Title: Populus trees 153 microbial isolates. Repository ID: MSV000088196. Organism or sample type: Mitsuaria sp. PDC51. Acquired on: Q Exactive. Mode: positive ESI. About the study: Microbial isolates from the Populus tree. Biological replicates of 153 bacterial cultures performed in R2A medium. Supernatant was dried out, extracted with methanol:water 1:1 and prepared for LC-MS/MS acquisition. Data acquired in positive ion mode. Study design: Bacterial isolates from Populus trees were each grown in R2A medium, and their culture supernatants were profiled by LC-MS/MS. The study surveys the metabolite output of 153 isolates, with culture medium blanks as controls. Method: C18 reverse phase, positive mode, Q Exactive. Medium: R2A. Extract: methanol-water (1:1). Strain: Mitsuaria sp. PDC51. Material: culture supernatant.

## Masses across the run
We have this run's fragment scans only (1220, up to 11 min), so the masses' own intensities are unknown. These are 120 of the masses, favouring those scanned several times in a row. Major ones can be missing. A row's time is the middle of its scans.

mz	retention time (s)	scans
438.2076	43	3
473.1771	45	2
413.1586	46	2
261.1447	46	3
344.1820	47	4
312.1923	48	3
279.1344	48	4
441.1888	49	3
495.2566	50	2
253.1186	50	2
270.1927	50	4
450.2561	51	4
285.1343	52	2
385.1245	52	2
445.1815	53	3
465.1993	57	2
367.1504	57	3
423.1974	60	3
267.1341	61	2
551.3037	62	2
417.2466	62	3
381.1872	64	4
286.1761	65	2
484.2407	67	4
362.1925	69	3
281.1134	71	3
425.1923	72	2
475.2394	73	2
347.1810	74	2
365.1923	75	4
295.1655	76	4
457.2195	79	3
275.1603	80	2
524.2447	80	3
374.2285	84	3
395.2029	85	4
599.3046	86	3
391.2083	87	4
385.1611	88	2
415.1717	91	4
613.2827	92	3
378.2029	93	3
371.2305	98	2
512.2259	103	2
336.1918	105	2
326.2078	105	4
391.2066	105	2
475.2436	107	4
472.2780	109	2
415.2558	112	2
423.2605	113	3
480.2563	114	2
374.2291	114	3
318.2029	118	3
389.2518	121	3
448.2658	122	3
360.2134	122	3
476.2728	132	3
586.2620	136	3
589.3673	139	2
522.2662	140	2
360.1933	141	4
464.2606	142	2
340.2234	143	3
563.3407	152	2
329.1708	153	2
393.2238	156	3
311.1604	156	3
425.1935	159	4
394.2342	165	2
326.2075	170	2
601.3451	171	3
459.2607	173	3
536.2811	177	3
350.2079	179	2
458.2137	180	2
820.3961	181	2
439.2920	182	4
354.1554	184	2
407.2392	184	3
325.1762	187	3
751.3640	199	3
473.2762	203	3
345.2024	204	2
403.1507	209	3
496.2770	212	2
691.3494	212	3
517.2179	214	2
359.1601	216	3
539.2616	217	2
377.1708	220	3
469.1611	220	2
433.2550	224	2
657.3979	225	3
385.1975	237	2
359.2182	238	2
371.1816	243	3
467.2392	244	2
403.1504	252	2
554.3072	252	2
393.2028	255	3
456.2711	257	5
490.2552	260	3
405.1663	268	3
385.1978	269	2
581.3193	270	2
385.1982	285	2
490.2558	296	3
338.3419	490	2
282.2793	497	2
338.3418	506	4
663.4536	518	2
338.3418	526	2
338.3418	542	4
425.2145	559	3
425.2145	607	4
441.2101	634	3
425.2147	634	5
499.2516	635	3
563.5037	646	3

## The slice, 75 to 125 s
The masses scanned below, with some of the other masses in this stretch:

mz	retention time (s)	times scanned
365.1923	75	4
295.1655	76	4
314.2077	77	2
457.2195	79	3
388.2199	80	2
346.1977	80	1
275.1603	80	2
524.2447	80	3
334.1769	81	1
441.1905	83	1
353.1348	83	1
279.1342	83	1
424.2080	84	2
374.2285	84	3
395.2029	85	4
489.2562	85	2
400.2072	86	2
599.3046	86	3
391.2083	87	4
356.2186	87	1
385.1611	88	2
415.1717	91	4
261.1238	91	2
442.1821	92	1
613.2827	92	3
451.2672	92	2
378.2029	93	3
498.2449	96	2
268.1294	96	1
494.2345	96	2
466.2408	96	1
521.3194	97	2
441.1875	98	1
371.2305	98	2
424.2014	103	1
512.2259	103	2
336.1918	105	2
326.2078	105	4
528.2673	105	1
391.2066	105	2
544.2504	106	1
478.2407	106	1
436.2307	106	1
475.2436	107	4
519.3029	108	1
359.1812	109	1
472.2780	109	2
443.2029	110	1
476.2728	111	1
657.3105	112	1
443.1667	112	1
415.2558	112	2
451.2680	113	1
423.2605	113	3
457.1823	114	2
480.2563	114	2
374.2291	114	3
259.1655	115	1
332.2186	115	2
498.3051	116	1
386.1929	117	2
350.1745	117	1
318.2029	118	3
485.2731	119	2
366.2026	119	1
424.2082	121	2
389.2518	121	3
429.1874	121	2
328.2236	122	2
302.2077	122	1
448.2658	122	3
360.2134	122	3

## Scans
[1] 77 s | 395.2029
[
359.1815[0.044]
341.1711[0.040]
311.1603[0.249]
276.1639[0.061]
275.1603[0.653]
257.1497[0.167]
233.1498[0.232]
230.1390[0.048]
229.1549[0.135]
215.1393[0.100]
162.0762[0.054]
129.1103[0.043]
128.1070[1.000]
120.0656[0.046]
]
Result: Losses from the precursor: C6H10O5 to 233.1498. Small ions: 162.0762 C6H12NO4+, 128.1070 C7H14NO+. Candidate ion formulas, none certain: C16H31N2O9+ 0.29.

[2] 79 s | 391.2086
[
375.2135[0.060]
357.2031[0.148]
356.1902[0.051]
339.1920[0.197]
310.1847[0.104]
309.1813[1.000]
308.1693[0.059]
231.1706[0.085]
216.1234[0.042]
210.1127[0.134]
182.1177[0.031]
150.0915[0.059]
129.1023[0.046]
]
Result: Best ion formula, uncertain: C17H31N2O8+. A better scan would help confirm this.
Peaks:
  150.0915 C9H12NO+
  210.1127 C11H16NO3+
  216.1234 C10H18NO4+
  231.1706 C11H23N2O3+
  309.1813 C16H25N2O4+
Structure candidates for C17H30N2O8 [M+H]+, most likely first:
  CC(C)CC(NCC(=O)C(O)C(O)C(O)CO)C(=O)N1CCCC1C(=O)O (in silico) 11%
  other 89%

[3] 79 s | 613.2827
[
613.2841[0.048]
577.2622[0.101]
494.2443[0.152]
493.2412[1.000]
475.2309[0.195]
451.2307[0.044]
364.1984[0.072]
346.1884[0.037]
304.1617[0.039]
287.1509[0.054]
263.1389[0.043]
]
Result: Best ion formula, uncertain: C26H41N6O11+.
Peaks:
  263.1389 C14H19N2O3+
  287.1509 C15H19N4O2+
  451.2307 C20H31N6O6+
  577.2622 C26H37N6O9+ (loss of 2 H2O)
  613.2841 C26H41N6O11+ (precursor)

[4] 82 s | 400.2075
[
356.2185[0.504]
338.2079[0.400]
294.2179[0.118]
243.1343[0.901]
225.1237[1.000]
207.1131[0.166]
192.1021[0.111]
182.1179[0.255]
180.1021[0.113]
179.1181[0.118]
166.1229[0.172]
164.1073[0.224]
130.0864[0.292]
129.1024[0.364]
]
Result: Best ion formula, uncertain: C18H30N3O7+. Another ion of the same compound would help confirm this.
Peaks:
  130.0864 C6H12NO2+
  164.1073 C10H14NO+
  166.1229 C10H16NO+
  179.1181 C10H15N2O+
  180.1021 C10H14NO2+
  182.1179 C10H16NO2+
  192.1021 C11H14NO2+
  207.1131 C11H15N2O2+
  225.1237 C11H17N2O3+
  243.1343 C11H19N2O4+
  294.2179 C16H28N3O2+
  338.2079 C17H28N3O4+ (loss of CH2O3)
  356.2185 C17H30N3O5+ (loss of CO2)

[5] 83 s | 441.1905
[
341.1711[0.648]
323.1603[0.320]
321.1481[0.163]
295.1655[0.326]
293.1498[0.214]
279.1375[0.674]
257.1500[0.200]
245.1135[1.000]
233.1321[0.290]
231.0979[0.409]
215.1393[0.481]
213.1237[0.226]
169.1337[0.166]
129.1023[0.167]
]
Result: Likely metal adduct ion.

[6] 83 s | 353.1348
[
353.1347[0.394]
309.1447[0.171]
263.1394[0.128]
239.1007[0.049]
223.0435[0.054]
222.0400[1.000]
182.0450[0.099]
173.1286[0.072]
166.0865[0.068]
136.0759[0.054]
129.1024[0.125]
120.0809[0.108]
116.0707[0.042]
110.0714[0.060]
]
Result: Likely formula C16H20N2O7 ([M+H]+, ion C16H21N2O7+).
Peaks:
  116.0707 C5H10NO2+
  166.0865 C9H12NO2+
  173.1286 C8H17N2O2+
  182.0450 C8H8NO4+
  222.0400 C10H8NO5+
  263.1394 C14H19N2O3+ (loss of C2H2O4)
  309.1447 C15H21N2O5+ (loss of CO2)
  353.1347 C16H21N2O7+ (precursor)

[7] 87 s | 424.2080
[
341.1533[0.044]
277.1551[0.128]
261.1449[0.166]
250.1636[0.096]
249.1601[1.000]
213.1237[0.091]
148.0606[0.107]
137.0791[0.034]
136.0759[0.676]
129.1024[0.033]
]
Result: Likely formula C20H29N3O7 ([M+H]+, ion C20H30N3O7+).
Peaks:
  148.0606 C5H10NO4+
  213.1237 C10H17N2O3+
  249.1601 C14H21N2O2+
  261.1449 C11H21N2O5+
  277.1551 C15H21N2O3+
Structure candidates for C20H29N3O7 [M+H]+, most likely first:
  Tyr-Leu-Glu, CC(C)CC(NC(=O)C(N)Cc1ccc(O)cc1)C(=O)NC(CCC(=O)O)C(=O)O 10%
  Leu-Tyr-Glu, CC(C)CC(N)C(=O)NC(Cc1ccc(O)cc1)C(=O)NC(CCC(=O)O)C(=O)O 4%
  other 86%

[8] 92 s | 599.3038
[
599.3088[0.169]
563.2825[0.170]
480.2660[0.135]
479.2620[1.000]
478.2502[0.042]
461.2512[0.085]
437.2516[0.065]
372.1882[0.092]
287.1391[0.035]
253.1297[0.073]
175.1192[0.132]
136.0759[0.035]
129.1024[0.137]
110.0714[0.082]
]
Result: Losses from the precursor: 2 H2O to 563.2825. Small ions: 110.0714 C5H8N3+. Candidate ion formulas, none certain: C26H43N6O10+ 0.13.

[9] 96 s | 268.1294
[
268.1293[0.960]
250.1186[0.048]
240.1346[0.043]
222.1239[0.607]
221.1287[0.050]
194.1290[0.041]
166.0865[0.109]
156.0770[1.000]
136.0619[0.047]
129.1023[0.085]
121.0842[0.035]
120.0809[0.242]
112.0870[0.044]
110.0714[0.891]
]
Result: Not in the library, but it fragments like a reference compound (CCCCC(=O)NC(Cc1c[nH]cn1)C(=O)O) offset by +27.9949 = +CO. 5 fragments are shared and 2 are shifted. That gives C12H17N3O4 ([M+H]+). Treat the relationship as a lead only.
Peaks:
  110.0714 C5H8N3+
  112.0870 C5H10N3+
  156.0770 C6H10N3O2+
  194.1290 C10H16N3O+ (loss of C2H2O3)
  222.1239 C11H16N3O2+ (loss of CH2O2)
  240.1346 C11H18N3O3+ (loss of CO)
  250.1186 C12H16N3O3+ (loss of H2O)
  268.1293 C12H18N3O4+ (precursor)

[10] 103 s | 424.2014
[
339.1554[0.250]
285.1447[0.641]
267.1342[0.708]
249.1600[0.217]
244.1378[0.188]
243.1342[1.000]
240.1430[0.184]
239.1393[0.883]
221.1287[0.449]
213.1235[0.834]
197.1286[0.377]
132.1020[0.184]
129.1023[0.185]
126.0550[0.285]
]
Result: Small ions: 132.1020 C6H14NO2+, 126.0550 C6H8NO2+.

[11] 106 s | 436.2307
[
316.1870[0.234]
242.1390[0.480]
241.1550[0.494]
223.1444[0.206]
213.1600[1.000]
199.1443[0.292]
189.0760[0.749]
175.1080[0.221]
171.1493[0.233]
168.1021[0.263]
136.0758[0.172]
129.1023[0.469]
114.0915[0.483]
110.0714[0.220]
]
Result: Small ions: 171.1493 C9H19N2O+, 114.0915 C6H12NO+, 110.0714 C5H8N3+. Possible markers: 110.0714 (histidine immonium).

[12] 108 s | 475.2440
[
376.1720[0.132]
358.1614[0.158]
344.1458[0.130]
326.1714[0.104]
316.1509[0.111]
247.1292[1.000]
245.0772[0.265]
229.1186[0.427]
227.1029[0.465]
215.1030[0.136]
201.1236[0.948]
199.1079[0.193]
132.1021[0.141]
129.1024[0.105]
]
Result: Small ions: 132.1021 C6H14NO2+.

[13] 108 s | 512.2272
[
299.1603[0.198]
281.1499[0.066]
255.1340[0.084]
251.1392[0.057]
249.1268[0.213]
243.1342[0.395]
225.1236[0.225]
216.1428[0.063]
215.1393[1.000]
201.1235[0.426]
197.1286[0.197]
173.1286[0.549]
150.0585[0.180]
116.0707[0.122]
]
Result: Likely formula C20H37N3O10S ([M+H]+, ion C20H38N3O10S+).
Peaks:
  116.0707 C5H10NO2+
  150.0585 C5H12NO2S+
  173.1286 C8H17N2O2+
  197.1286 C10H17N2O2+
  201.1235 C9H17N2O3+
  215.1393 C10H19N2O3+
  225.1236 C11H17N2O3+
  243.1342 C11H19N2O4+
  251.1392 C13H19N2O3+
  255.1340 C12H19N2O4+
  281.1499 C14H21N2O4+
  299.1603 C14H23N2O5+

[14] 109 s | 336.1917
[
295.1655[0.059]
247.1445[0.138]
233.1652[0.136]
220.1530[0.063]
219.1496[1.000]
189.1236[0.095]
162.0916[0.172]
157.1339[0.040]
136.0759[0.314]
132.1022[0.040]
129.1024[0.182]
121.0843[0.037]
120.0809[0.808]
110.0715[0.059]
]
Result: Likely formula C17H25N3O4 ([M+H]+, ion C17H26N3O4+).
Peaks:
  110.0715 C5H8N3+
  132.1022 C6H14NO2+
  162.0916 C10H12NO+
  189.1236 C8H17N2O3+
  219.1496 C13H19N2O+
  233.1652 C14H21N2O+
  247.1445 C14H19N2O2+ (loss of C3H7NO2)
  295.1655 C15H23N2O4+ (loss of C2H3N)

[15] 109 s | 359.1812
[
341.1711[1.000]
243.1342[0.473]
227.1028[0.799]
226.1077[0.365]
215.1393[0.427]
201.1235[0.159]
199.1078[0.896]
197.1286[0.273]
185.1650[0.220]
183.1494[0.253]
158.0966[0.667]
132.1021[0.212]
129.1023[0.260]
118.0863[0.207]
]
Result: Likely formula C16H26N2O7 ([M+H]+, ion C16H27N2O7+).
Peaks:
  118.0863 C5H12NO2+
  132.1021 C6H14NO2+
  158.0966 C11H12N+
  183.1494 C10H19N2O+
  185.1650 C10H21N2O+
  197.1286 C10H17N2O2+
  199.1078 C9H15N2O3+
  201.1235 C9H17N2O3+
  215.1393 C10H19N2O3+
  226.1077 C11H16NO4+
  227.1028 C10H15N2O4+
  243.1342 C11H19N2O4+
  341.1711 C16H25N2O6+ (loss of H2O)

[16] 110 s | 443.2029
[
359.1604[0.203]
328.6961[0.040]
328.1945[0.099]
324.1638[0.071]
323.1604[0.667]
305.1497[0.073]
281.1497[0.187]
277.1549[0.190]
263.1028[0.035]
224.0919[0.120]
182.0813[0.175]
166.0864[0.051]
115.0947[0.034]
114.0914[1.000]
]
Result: Likely formula C20H30N2O9 ([M+H]+, ion C20H31N2O9+).
Peaks:
  114.0914 C6H12NO+
  166.0864 C9H12NO2+
  182.0813 C9H12NO3+
  224.0919 C11H14NO4+
  277.1549 C15H21N2O3+
  281.1497 C14H21N2O4+
  305.1497 C16H21N2O4+
  323.1604 C16H23N2O5+
  359.1604 C19H23N2O5+

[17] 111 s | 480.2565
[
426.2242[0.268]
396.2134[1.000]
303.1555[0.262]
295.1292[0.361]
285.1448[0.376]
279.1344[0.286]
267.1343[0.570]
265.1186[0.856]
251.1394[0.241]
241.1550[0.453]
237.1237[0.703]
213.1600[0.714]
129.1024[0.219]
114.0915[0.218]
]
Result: Losses from the precursor: 3 H2O to 426.2242. Small ions: 114.0915 C6H12NO+.

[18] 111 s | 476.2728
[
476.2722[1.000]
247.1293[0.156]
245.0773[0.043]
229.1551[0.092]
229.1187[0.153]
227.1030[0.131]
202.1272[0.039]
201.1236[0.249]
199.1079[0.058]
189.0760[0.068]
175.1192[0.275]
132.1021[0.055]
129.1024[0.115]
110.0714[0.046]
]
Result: Small ions: 132.1021 C6H14NO2+, 110.0714 C5H8N3+. Possible markers: 110.0714 (histidine immonium). Candidate ion formulas, none certain: C20H38N5O8+ 0.18.

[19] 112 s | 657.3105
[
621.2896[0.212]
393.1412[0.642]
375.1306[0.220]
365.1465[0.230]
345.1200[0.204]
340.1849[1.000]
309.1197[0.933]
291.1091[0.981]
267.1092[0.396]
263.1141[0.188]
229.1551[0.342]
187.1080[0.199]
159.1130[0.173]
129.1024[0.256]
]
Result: Losses from the precursor: 2 H2O to 621.2896. Small ions: 159.1130 C7H15N2O2+.

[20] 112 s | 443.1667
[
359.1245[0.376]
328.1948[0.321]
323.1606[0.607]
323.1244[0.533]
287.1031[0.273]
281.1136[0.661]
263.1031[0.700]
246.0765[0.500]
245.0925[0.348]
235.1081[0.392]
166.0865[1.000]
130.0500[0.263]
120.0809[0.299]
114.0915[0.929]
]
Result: Likely formula C19H26N2O10 ([M+H]+, ion C19H27N2O10+).
Peaks:
  114.0915 C6H12NO+
  130.0500 C5H8NO3+
  166.0865 C9H12NO2+
  235.1081 C12H15N2O3+
  245.0925 C13H13N2O3+
  246.0765 C13H12NO4+
  263.1031 C13H15N2O4+
  281.1136 C13H17N2O5+
  323.1244 C15H19N2O6+
  323.1606 C16H23N2O5+
  359.1245 C18H19N2O6+

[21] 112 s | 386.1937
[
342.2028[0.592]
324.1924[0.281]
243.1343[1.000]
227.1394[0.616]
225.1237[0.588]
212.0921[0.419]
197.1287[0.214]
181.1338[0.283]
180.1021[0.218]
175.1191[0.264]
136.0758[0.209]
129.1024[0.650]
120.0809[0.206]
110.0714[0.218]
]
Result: Likely formula C17H27N3O7 ([M+H]+, ion C17H28N3O7+).
Peaks:
  110.0714 C5H8N3+
  180.1021 C10H14NO2+
  181.1338 C10H17N2O+
  197.1287 C10H17N2O2+
  212.0921 C10H14NO4+
  225.1237 C11H17N2O3+
  227.1394 C11H19N2O3+
  243.1343 C11H19N2O4+
  324.1924 C16H26N3O4+ (loss of CH2O3)
  342.2028 C16H28N3O5+ (loss of CO2)

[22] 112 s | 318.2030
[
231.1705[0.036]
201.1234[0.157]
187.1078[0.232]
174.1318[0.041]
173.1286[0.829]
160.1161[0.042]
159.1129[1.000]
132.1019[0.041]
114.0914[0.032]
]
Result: Likely formula C14H27N3O5 ([M+H]+, ion C14H28N3O5+).
Peaks:
  132.1019 C6H14NO2+
  159.1129 C7H15N2O2+
  173.1286 C8H17N2O2+
  187.1078 C8H15N2O3+
  201.1234 C9H17N2O3+
Structure candidates for C14H27N3O5 [M+H]+, most likely first:
  Ser-Val-Leu, CC(C)CC(NC(=O)C(NC(=O)C(N)CO)C(C)C)C(=O)O 25%
  Ser-Val-Ile, CCC(C)C(NC(=O)C(NC(=O)C(N)CO)C(C)C)C(=O)O 12%
  other 63%

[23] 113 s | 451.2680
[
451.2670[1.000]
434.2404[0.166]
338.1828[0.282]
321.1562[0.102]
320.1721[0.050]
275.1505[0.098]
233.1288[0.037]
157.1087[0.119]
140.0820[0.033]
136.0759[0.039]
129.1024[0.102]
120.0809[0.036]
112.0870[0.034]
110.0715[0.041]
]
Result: [M+H]+ of C21H34N6O5; a weak lead is Arg-Tyr-Ile, CCC(C)C(NC(=O)C(Cc1ccc(O)cc1)NC(=O)C(N)CCCN=C(N)N)C(=O)O or something close to it.
Peaks:
  110.0715 C5H8N3+
  112.0870 C5H10N3+
  140.0820 C6H10N3O+
  157.1087 C6H13N4O+
  233.1288 C13H17N2O2+
  275.1505 C14H19N4O2+
  320.1721 C15H22N5O3+
  321.1562 C15H21N4O4+
  338.1828 C15H24N5O4+
  434.2404 C21H32N5O5+ (loss of NH3)
  451.2670 C21H35N6O5+ (precursor)

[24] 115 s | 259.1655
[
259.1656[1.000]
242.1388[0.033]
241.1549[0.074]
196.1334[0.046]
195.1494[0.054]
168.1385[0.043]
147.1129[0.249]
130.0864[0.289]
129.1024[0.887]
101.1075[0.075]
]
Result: Likely formula C12H22N2O4 ([M+H]+, ion C12H23N2O4+).
Peaks:
  101.1075 C5H13N2+
  130.0864 C6H12NO2+
  147.1129 C6H15N2O2+
  168.1385 C10H18NO+ (loss of C2H5NO3)
  195.1494 C11H19N2O+ (loss of CH2O2 + H2O)
  196.1334 C11H18NO2+ (loss of CH5NO2)
  241.1549 C12H21N2O3+ (loss of H2O)
  259.1656 C12H23N2O4+ (precursor)

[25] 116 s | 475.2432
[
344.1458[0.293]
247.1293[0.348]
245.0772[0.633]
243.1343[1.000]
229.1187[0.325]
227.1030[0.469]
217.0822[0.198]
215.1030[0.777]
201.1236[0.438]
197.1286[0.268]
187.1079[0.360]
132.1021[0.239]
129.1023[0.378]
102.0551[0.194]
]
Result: Small ions: 132.1021 C6H14NO2+, 102.0551 C4H8NO2+. Candidate ion formulas, none certain: C25H35N2O7+ 0.15.

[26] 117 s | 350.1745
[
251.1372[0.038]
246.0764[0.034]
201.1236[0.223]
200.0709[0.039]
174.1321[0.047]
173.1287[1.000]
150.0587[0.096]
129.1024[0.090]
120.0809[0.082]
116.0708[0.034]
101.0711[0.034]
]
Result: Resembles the [M+H]+ spectrum of Leu-met (CSCCC(NC(=O)C(N)CC(C)C)C(=O)O, m/z 263.1424); the precursor differs by +C3H5NO2. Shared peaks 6, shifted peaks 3. Likely C14H27N3O5S, observed as [M+H]+. The scaffold is a hypothesis.
Peaks:
  116.0708 C5H10NO2+
  150.0587 C5H12NO2S+
  173.1287 C8H17N2O2+

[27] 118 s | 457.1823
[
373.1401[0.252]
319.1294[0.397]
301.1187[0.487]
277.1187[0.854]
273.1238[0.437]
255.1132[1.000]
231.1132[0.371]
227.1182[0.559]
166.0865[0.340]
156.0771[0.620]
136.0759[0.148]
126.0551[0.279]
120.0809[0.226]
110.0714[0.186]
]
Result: Likely formula C20H28N2O10 ([M+H]+, ion C20H29N2O10+).
Peaks:
  126.0551 C6H8NO2+
  166.0865 C9H12NO2+
  227.1182 C14H15N2O+
  231.1132 C13H15N2O2+
  273.1238 C15H17N2O3+
  277.1187 C14H17N2O4+
  319.1294 C16H19N2O5+
  373.1401 C19H21N2O6+

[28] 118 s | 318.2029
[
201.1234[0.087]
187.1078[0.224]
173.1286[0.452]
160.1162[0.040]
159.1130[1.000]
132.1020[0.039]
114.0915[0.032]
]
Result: Likely formula C14H27N3O5 ([M+H]+, ion C14H28N3O5+). Class: Carboxylic acids and derivatives.
Peaks:
  159.1130 C7H15N2O2+
  173.1286 C8H17N2O2+
  187.1078 C8H15N2O3+
  201.1234 C9H17N2O3+
Structure candidates for C14H27N3O5 [M+H]+, most likely first:
  Ser-Val-Leu, CC(C)CC(NC(=O)C(NC(=O)C(N)CO)C(C)C)C(=O)O 25%
  Ser-Val-Ile, CCC(C)C(NC(=O)C(NC(=O)C(N)CO)C(C)C)C(=O)O 12%
  other 63%

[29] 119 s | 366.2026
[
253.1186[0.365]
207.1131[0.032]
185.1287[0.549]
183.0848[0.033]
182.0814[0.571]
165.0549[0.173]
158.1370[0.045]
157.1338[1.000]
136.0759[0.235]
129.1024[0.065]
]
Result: Likely formula C18H27N3O5 ([M+H]+, ion C18H28N3O5+).
Peaks:
  157.1338 C8H17N2O+
  165.0549 C9H9O3+
  182.0814 C9H12NO3+
  185.1287 C9H17N2O2+
  253.1186 C12H17N2O4+
Structure candidates for C18H27N3O5 [M+H]+, most likely first:
  Ile-Ala-Tyr, CCC(C)C(N)C(=O)NC(C)C(=O)NC(Cc1ccc(O)cc1)C(=O)O 7%
  Leu-Ala-Tyr, CC(C)CC(N)C(=O)NC(C)C(=O)NC(Cc1ccc(O)cc1)C(=O)O 6%
  other 87%

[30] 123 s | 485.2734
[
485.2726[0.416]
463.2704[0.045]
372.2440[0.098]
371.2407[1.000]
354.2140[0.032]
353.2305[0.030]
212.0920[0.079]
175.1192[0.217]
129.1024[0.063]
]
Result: Best ion formula, uncertain: C21H37N6O7+.
Peaks:
  175.1192 C6H15N4O2+
  212.0920 C10H14NO4+
  371.2407 C16H31N6O4+
  485.2726 C21H37N6O7+ (precursor)

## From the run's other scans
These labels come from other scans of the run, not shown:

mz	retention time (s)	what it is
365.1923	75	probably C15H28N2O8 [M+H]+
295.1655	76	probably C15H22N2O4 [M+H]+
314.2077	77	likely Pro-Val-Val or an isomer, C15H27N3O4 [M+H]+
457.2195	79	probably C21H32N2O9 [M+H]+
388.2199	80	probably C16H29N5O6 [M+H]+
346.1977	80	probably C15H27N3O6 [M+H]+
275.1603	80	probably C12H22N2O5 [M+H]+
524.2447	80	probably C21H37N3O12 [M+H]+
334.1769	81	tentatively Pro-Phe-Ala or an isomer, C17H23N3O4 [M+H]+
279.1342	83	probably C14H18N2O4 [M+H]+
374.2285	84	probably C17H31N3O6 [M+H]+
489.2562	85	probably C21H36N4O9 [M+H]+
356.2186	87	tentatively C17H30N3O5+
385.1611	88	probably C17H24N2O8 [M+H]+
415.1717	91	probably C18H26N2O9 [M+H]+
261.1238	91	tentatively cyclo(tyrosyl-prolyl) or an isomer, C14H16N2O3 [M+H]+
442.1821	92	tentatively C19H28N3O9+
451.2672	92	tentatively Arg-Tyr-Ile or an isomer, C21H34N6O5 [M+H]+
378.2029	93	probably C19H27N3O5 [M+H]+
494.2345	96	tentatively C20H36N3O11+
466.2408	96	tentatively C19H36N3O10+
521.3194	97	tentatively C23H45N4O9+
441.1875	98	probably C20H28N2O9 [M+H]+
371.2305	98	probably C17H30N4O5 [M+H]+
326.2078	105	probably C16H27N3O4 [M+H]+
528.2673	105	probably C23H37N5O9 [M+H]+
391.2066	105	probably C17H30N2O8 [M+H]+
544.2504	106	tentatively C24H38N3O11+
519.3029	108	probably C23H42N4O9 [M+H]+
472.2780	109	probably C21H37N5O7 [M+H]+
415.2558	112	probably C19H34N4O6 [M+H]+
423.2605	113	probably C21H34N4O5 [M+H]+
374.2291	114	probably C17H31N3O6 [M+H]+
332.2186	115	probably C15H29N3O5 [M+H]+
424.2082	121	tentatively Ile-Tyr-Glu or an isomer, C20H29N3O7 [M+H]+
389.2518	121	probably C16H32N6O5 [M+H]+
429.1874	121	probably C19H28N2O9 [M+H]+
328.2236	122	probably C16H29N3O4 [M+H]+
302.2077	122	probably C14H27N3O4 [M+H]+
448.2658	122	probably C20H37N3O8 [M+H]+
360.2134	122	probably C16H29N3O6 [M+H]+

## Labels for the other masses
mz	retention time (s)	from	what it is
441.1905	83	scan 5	probably a metal adduct ion
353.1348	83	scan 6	probably C16H20N2O7 [M+H]+
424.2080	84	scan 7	probably C20H29N3O7 [M+H]+
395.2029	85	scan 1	unknown
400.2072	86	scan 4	tentatively C18H30N3O7+
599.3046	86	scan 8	unknown
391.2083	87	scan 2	tentatively C17H31N2O8+
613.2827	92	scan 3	tentatively C26H41N6O11+
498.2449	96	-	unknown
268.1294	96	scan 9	probably C12H17N3O4 [M+H]+
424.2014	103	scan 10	unknown
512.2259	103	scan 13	probably C20H37N3O10S [M+H]+
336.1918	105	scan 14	probably C17H25N3O4 [M+H]+
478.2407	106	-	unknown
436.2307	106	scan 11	unknown
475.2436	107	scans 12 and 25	unknown
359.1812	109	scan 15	probably C16H26N2O7 [M+H]+
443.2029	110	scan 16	probably C20H30N2O9 [M+H]+
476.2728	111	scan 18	unknown
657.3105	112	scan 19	unknown
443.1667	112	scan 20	probably C19H26N2O10 [M+H]+
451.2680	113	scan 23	tentatively Arg-Tyr-Ile or an isomer, C21H34N6O5 [M+H]+
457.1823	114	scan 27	probably C20H28N2O10 [M+H]+
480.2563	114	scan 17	unknown
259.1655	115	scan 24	probably C12H22N2O4 [M+H]+
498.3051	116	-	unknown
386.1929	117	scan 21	probably C17H27N3O7 [M+H]+
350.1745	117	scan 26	probably C14H27N3O5S [M+H]+
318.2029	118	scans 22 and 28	probably C14H27N3O5 [M+H]+
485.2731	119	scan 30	tentatively C21H37N6O7+
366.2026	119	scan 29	probably C18H27N3O5 [M+H]+